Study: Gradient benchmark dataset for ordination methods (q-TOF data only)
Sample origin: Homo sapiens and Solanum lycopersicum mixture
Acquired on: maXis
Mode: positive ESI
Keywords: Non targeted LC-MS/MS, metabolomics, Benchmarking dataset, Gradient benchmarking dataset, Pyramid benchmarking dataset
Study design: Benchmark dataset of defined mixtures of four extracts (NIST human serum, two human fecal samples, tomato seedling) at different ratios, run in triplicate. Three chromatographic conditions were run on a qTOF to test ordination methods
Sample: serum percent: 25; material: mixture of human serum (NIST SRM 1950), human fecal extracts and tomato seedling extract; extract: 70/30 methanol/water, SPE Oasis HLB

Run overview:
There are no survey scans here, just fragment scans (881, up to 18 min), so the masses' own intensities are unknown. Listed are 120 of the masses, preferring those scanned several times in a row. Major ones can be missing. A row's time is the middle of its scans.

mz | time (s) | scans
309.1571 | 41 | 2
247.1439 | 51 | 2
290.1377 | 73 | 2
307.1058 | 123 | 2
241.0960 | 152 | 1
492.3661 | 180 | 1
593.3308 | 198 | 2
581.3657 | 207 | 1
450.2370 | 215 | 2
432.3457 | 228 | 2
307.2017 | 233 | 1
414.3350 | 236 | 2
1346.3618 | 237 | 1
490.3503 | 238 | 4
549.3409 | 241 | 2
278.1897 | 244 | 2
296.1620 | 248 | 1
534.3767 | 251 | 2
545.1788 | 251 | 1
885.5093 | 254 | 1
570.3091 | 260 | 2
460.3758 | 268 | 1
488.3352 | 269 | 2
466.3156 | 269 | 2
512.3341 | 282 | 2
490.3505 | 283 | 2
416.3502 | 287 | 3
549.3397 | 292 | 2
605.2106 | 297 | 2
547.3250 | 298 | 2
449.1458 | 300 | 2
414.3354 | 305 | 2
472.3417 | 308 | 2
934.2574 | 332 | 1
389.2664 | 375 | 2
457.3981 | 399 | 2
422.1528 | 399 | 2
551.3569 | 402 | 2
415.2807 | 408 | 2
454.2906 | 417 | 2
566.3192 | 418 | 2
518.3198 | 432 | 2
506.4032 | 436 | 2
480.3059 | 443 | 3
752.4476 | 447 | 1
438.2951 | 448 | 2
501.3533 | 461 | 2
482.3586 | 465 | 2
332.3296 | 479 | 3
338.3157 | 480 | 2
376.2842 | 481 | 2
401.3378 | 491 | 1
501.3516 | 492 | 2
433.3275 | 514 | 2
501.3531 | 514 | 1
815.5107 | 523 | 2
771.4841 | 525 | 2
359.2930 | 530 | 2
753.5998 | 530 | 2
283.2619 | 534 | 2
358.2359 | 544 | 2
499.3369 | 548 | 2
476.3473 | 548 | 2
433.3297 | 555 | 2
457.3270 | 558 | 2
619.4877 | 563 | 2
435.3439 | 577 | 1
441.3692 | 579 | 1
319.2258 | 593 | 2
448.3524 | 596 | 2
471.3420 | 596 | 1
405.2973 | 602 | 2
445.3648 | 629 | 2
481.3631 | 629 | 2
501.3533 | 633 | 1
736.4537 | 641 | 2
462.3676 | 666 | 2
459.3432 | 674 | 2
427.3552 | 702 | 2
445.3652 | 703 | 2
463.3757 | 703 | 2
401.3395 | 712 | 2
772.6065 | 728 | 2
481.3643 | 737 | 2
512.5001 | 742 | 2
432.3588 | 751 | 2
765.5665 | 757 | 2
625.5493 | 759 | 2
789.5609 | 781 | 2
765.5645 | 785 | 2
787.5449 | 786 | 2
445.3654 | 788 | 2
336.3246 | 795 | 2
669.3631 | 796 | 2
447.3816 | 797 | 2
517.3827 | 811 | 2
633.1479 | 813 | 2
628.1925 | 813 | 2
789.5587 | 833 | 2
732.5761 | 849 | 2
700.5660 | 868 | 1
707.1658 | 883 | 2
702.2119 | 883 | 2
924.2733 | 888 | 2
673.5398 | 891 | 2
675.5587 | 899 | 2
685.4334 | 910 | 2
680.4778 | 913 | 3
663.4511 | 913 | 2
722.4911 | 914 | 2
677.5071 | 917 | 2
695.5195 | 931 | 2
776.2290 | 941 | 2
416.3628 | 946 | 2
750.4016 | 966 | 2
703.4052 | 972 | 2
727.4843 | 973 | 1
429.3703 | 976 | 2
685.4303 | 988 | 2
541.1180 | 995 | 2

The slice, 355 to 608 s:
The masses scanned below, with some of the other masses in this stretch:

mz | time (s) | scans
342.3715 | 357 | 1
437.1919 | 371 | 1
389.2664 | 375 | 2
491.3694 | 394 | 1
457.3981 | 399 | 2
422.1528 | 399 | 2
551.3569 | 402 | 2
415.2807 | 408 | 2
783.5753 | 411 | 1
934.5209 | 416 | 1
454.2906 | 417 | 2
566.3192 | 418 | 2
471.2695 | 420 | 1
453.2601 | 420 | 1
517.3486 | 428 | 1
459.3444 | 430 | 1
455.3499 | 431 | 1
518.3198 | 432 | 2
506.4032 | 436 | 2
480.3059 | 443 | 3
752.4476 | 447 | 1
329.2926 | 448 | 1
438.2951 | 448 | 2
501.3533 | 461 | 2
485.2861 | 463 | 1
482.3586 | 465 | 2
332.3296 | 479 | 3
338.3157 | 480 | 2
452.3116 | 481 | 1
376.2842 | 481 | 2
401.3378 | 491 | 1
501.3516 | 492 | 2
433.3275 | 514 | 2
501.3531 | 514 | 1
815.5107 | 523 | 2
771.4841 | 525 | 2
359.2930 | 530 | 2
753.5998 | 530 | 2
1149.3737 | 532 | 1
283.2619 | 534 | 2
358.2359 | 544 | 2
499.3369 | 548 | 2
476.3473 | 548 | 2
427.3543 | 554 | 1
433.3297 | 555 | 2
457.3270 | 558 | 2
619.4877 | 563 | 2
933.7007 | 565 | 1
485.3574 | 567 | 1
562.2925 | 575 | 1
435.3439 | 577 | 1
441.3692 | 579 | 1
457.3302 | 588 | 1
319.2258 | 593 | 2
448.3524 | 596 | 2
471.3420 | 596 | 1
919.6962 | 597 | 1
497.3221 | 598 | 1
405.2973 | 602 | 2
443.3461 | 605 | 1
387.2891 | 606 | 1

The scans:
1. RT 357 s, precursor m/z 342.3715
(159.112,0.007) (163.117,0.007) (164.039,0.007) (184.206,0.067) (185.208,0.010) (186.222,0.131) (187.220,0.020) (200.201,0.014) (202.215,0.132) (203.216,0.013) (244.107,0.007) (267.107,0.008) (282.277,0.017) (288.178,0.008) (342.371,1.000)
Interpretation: Likely formula C22H48NO ([M]+, ion C22H48NO+). Estimated probability 0.92.
Peak formulas, by exact mass: 184.206: C12H26N+; 186.222: C12H28N+; 200.201: C12H26NO+; 202.215: C12H28NO+; 342.371: precursor
Chance of each structure for C22H48NO [M]+: CCCCCCCCCC[N+](C)(C)CCCCCCCCCCO (in silico) (0.21); none of these (0.79)

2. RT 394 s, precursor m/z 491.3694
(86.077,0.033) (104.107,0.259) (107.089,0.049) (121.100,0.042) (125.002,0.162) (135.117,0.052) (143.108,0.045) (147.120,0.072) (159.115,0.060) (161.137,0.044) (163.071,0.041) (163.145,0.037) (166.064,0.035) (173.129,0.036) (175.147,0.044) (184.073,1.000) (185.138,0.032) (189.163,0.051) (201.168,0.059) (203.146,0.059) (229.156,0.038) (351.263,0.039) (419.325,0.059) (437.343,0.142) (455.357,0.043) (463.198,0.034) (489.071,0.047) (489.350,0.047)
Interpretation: By mass alone: 135.117 C10H15+, 104.107 C5H14NO+.

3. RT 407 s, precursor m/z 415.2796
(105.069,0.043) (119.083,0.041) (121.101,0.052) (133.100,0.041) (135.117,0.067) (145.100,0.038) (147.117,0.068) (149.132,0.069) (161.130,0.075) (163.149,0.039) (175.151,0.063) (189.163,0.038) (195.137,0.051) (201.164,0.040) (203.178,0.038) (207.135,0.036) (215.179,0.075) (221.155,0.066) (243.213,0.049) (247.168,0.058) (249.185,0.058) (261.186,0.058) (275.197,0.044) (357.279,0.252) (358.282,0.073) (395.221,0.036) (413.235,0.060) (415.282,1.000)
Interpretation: Ion formula C24H40NaO4+; adduct and structure open. Estimated probability 1.00.
Peak formulas, by exact mass: 105.069: C8H9+; 121.101: C9H13+; 135.117: C10H15+; 147.117: C11H15+; 149.132: C11H17+; 189.163: C14H21+; 195.137: C12H19O2+; 201.164: C15H21+; 207.135: C11H20NaO2+; 215.179: C16H23+; 247.168: C16H23O2+; 249.185: C16H25O2+; 275.197: C16H28NaO2+; 357.279: C24H37O2+; 415.282: precursor

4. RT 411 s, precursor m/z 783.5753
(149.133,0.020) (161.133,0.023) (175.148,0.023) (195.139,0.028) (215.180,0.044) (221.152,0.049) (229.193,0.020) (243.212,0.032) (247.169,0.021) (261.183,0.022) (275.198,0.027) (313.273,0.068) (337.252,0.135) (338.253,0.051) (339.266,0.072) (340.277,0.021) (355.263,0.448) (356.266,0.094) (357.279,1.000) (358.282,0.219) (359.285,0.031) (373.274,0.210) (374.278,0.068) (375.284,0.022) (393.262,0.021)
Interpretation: Tentatively CC(CCC(=O)O)C1CCC2C3C(O)CC4CC(OC(=O)CCC(C)C5CCC6C7C(O)CC8CC(O)CCC8(C)C7CC(O)C56C)CCC4(C)C3CCC12C or a related isomer (C48H78O8, [M+H]+). Estimated probability 0.52.
Peak formulas, by exact mass: 215.180: C16H23+; 221.152: C14H21O2+; 313.273: C19H37O3+; 337.252: C24H33O+; 355.263: C24H35O2+; 357.279: C24H37O2+; 373.274: C24H37O3+
Chance of each structure for C48H78O8 [M+H]+: CC(CCC(=O)O)C1CCC2C3C(O)CC4CC(OC(=O)CCC(C)C5CCC6C7C(O)CC8CC(O)CCC8(C)C7CC(O)C56C)CCC4(C)C3CCC12C (0.21); CC(CCC(=O)OC1CCC2(C)C(C1)CC(O)C1C2CC(O)C2(C)C(C(C)CCC(=O)O)CCC12)C1CCC2C3CCC4CC(O)CCC4(C)C3CC(O)C12C (0.10); CC(CCC(=O)OC1CCC2(C)C(C1)CC(O)C1C2CC(O)C2(C)C(C(C)CCC(=O)O)CCC12)C1CCC2C3C(O)CC4CC(O)CCC4(C)C3CCC12C (0.07); none of these (0.62)

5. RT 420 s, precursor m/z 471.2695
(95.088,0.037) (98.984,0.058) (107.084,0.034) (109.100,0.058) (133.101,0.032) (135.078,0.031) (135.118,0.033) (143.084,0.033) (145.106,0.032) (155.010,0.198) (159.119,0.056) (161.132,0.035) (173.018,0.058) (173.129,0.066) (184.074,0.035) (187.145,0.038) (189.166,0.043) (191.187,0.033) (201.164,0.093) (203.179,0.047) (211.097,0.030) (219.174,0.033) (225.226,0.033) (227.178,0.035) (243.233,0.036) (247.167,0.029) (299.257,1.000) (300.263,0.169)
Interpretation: Tentatively the lipid LPG 15:0 (C21H43O9P, [M+H]+). This scan alone may not settle the call. Estimated probability 0.56.
Peak formulas, by exact mass: 98.984: H4O4P+; 155.010: C3H8O5P+; 201.164: C15H21+; 203.179: C15H23+; 299.257: C18H35O3+

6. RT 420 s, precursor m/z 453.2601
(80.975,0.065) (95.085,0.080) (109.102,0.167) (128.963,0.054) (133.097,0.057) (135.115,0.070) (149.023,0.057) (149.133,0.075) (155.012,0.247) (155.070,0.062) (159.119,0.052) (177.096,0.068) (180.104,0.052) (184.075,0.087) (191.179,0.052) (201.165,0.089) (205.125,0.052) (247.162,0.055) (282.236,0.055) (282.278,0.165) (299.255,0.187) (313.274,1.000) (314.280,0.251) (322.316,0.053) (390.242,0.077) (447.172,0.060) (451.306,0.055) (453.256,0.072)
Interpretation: Comes out with scan 5, and the two masses fit one molecule, C21H43O9P, as [M+H]+ there and [M+H-H2O]+ here. So this ion is probably C21H42O8P+.

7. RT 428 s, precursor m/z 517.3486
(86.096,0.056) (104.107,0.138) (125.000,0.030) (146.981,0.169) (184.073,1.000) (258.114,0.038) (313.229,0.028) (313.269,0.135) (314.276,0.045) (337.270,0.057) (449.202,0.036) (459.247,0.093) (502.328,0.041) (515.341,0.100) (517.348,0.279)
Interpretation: By mass alone: 104.107 C5H14NO+, 86.096 C5H12N+.

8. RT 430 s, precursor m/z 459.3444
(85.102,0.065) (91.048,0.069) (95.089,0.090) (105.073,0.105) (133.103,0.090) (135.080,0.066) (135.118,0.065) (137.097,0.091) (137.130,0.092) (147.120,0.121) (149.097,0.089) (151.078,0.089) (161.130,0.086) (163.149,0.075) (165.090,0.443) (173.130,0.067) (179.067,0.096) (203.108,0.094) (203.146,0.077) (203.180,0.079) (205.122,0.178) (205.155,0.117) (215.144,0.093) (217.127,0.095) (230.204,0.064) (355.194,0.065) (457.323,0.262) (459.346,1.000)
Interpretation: Best ion formula, uncertain: C29H47O4+.

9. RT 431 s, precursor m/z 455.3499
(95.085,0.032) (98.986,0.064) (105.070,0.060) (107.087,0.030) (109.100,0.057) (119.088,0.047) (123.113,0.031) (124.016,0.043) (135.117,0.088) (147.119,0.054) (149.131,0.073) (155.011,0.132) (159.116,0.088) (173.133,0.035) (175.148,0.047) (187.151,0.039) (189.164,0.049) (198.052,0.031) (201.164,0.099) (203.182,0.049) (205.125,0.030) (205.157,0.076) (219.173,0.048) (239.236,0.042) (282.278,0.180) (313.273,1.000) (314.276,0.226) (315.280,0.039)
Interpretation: Ion formula C30H47O3+; adduct and structure open. This scan alone may not settle the call. Estimated probability 0.97.
Peak formulas, by exact mass: 105.070: C8H9+; 135.117: C10H15+; 149.131: C11H17+; 159.116: C12H15+; 175.148: C13H19+; 189.164: C14H21+; 201.164: C15H21+; 219.173: C15H23O+; 239.236: C16H31O+; 313.273: C19H37O3+
Chance of each structure: Triptotriterpenic acid A, CC1(C(=O)O)CC(O)C2(C)CCC3(C)C(=CCC4C5(C)CCC(O)C(C)(C)C5CCC43C)C2C1 as [M+H-H2O]+ (0.07); Abruslactone A, CC12CC(OC1=O)C1(C)CCC3(C)C(=CCC4C5(C)CCC(O)C(C)(C)C5CCC43C)C1C2 as [M+H]+ (0.03); none of these (0.90)

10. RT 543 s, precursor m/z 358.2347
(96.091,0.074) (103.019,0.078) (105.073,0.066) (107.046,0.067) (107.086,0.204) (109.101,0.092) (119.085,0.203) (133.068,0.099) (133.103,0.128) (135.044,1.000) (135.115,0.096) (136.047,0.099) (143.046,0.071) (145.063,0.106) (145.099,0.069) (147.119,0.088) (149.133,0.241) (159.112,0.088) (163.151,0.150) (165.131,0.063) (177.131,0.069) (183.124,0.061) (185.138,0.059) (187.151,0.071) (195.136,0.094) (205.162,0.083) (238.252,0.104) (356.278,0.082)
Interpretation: Best ion formula, uncertain: C22H32NO3+. This scan alone may not settle the call. Estimated probability 0.78.
Peak formulas, by exact mass: 107.086: C8H11+; 109.101: C8H13+; 119.085: C9H11+; 135.044: C8H7O2+; 149.133: C11H17+

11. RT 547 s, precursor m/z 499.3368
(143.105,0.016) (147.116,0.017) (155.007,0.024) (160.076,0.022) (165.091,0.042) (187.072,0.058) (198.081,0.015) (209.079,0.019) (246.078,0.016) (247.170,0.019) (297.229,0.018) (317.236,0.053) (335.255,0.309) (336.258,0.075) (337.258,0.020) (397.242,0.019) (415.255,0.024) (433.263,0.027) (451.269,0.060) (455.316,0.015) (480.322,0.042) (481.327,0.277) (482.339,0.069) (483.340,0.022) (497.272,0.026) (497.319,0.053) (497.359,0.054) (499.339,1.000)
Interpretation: Best ion formula, uncertain: C31H47O5+. This scan alone may not settle the call.

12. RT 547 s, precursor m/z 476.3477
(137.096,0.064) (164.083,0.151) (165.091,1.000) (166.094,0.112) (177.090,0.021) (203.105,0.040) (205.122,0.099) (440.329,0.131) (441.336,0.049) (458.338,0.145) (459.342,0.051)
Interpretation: Precursor loses H2O to 458.338, 2 H2O to 440.329. By mass alone: 137.096 C9H13O+. Tentative formulas, best first: C27H46N3O4+, score 0.17.

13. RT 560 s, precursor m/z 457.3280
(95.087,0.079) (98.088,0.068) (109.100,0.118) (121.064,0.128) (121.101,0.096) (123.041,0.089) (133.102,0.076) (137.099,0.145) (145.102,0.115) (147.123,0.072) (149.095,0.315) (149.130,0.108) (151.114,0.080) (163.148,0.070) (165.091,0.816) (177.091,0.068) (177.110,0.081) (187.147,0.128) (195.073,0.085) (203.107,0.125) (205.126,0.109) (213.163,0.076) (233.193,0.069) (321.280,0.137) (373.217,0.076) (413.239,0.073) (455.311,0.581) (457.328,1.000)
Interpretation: By mass alone: 163.148 C12H19+, 147.123 C5H15N4O+, 145.102 C11H13+, 121.101 C9H13+.

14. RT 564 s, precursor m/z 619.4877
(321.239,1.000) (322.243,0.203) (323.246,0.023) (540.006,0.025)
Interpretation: Best ion formula, uncertain: C36H68NaO6+. Estimated probability 0.82.
Peak formulas, by exact mass: 321.239: C18H34NaO3+

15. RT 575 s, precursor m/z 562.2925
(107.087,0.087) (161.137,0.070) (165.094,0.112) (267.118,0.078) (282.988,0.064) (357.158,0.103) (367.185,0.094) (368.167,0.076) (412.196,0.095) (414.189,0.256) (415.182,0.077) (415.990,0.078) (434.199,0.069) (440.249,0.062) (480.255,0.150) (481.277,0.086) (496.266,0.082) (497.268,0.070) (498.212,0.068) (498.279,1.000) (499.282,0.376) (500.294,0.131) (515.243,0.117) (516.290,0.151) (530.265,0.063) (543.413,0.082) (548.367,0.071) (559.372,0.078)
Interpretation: Precursor loses CH2O2 to 516.290, CH2O2 + H2O to 498.279.

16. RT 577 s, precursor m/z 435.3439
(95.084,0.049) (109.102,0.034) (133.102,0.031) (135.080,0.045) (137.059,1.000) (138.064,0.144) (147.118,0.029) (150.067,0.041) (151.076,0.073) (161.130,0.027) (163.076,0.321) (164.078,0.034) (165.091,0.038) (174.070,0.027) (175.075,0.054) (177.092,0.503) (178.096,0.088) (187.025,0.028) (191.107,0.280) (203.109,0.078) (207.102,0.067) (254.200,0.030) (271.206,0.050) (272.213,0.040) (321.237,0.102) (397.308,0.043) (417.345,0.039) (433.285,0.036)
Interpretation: Likely formula C27H46O4 ([M+H]+, ion C27H47O4+). Estimated probability 0.92.
Peak formulas, by exact mass: 95.084: C7H11+; 135.080: C9H11O+; 137.059: C8H9O2+; 163.076: C10H11O2+; 175.075: C11H11O2+; 177.092: C11H13O2+; 191.107: C12H15O2+; 207.102: C12H15O3+

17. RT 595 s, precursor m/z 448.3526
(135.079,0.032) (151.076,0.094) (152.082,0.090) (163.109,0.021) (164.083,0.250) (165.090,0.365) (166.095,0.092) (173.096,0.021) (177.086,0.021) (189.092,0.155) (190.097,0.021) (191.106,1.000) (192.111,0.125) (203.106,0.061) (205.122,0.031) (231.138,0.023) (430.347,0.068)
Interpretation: By mass alone: 151.076 C9H11O2+. Tentative formulas, best first: C24H51NO4P+, score 0.19.

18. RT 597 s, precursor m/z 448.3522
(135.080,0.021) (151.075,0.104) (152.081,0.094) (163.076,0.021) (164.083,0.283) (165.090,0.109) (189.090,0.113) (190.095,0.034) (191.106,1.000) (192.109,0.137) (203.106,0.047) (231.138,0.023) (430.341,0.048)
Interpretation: Tentative formulas, best first: C26H46N3O3+, score 0.72; C24H51NO4P+, score 0.28. Top candidate: [M+H]+ of C26H45N3O3. Assuming C26H46N3O3+: assigned ions: 430.341 C26H44N3O2+, 203.106 C13H15O2+, 191.106 C12H15O2+, 189.090 C12H13O2+, 152.081 C7H10N3O+, 151.075 C9H11O2+.

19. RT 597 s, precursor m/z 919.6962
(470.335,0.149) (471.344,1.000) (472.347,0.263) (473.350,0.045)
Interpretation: Best ion formula, uncertain: C56H96NaO8+. Estimated probability 0.79.
Peak formulas, by exact mass: 470.335: C28H47NaO4+•; 471.344: C28H48NaO4+

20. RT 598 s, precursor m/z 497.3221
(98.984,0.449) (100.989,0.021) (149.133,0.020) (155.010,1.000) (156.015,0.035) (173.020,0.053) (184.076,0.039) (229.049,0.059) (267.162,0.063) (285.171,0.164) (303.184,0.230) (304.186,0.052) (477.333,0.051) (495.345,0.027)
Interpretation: Tentatively the lipid LPG O-18:1 (C24H49O8P, [M+H]+). Estimated probability 0.59.
Peak formulas, by exact mass: 98.984: H4O4P+; 155.010: C3H8O5P+; 173.020: C3H10O6P+

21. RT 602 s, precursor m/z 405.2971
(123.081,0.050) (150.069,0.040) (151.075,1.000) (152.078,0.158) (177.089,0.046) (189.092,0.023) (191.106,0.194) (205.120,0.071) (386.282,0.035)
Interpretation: Likely 11'-Carboxy-gamma-chromanol, Cc1c(O)cc2c(c1C)OC(C)(CCCC(C)CCCC(C)CCC(=O)O)CC2 or a close isomer (C25H40O4, [M+H]+). Estimated probability 0.70. Class: Prenol lipids.
Peak formulas, by exact mass: 123.081: C8H11O+; 151.075: C9H11O2+; 191.106: C12H15O2+

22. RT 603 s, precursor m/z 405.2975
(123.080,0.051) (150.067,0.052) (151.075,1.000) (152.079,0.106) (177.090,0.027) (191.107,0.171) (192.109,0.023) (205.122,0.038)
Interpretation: Likely 11'-Carboxy-gamma-chromanol, Cc1c(O)cc2c(c1C)OC(C)(CCCC(C)CCCC(C)CCC(=O)O)CC2 or a close isomer (C25H40O4, [M+H]+). Estimated probability 0.71. Class: Prenol lipids.
Peak formulas, by exact mass: 123.080: C8H11O+; 151.075: C9H11O2+; 191.107: C12H15O2+

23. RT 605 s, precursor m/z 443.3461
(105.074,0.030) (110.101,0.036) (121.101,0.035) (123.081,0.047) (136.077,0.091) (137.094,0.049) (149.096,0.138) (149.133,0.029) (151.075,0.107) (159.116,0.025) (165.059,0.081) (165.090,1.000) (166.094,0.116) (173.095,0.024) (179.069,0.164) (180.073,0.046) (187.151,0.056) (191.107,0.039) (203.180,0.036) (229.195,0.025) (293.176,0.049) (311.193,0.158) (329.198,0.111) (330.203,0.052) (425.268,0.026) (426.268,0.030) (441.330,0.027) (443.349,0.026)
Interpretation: By mass alone: 149.096 C10H13O+. Tentative formulas, best first: C24H47N2O5+, score 0.22.

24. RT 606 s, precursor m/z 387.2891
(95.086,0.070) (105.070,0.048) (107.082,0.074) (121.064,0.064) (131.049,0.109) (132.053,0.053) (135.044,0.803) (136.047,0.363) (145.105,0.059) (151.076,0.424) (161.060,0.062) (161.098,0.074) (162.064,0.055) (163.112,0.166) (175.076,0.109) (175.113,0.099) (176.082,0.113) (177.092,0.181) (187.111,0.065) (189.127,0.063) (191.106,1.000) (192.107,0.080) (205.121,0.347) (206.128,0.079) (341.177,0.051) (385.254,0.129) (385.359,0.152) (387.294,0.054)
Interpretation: By mass alone: 151.076 C9H11O2+, 95.086 C7H11+. Tentative formulas, best first: C25H39O3+, score 0.36.

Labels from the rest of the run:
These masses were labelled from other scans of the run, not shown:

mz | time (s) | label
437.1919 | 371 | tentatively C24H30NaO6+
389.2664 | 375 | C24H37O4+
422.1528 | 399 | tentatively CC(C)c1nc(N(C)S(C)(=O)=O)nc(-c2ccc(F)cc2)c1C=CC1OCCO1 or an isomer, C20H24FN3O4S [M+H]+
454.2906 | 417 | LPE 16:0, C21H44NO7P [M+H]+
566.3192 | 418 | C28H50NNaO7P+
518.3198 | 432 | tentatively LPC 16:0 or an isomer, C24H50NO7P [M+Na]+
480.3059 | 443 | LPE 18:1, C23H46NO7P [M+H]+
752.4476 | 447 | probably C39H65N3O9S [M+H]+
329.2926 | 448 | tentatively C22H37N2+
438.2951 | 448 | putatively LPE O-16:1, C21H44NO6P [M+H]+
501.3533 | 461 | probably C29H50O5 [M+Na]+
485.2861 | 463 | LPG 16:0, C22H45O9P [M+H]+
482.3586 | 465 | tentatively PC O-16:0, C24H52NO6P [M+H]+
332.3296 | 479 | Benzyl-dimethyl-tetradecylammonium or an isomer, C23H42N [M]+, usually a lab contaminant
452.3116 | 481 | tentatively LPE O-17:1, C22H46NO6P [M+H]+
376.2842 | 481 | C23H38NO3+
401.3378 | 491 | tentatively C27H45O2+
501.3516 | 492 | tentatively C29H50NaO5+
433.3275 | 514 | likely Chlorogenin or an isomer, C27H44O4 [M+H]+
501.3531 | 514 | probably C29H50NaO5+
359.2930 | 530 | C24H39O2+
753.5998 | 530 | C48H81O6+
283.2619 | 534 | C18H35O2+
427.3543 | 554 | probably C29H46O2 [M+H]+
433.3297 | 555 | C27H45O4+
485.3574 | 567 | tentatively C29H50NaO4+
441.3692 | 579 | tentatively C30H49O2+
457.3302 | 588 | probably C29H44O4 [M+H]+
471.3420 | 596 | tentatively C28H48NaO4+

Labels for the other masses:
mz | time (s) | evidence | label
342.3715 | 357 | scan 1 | probably C22H48NO [M]+
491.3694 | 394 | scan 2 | unknown
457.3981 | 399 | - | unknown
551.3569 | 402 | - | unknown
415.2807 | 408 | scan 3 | C24H40NaO4+
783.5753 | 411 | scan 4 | tentatively CC(CCC(=O)O)C1CCC2C3C(O)CC4CC(OC(=O)CCC(C)C5CCC6C7C(O)CC8CC(O)CCC8(C)C7CC(O)C56C)CCC4(C)C3CCC12C or an isomer, C48H78O8 [M+H]+
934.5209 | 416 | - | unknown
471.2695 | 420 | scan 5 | tentatively LPG 15:0, C21H43O9P [M+H]+
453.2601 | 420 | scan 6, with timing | probably [M+H-H2O]+ of the molecule that gives 471.2695 (tentatively LPG 15:0)
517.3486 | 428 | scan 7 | unknown
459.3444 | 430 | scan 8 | tentatively C29H47O4+
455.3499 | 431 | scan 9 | probably C30H47O3+
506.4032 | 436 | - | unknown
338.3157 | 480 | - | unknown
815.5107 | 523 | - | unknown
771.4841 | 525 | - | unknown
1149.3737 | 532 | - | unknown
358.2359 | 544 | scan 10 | tentatively C22H32NO3+
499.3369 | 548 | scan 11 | tentatively C31H47O5+
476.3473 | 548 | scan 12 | unknown
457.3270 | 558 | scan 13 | unknown
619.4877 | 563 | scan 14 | tentatively C36H68NaO6+
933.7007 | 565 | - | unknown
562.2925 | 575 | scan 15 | unknown
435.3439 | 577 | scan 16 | probably C27H46O4 [M+H]+
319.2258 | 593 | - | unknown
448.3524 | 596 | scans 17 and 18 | unknown
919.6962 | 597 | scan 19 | tentatively C56H96NaO8+
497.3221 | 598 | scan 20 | tentatively LPG O-18:1, C24H49O8P [M+H]+
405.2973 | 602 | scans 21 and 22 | likely 11'-Carboxy-gamma-chromanol or an isomer, C25H40O4 [M+H]+
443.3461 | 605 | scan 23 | unknown
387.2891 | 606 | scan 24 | unknown

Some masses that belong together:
- At 420 s, 2 masses probably come from one molecule, tentatively LPG 15:0 (C21H43O9P): 471.2695 [M+H]+ and 453.2601 [M+H-H2O]+.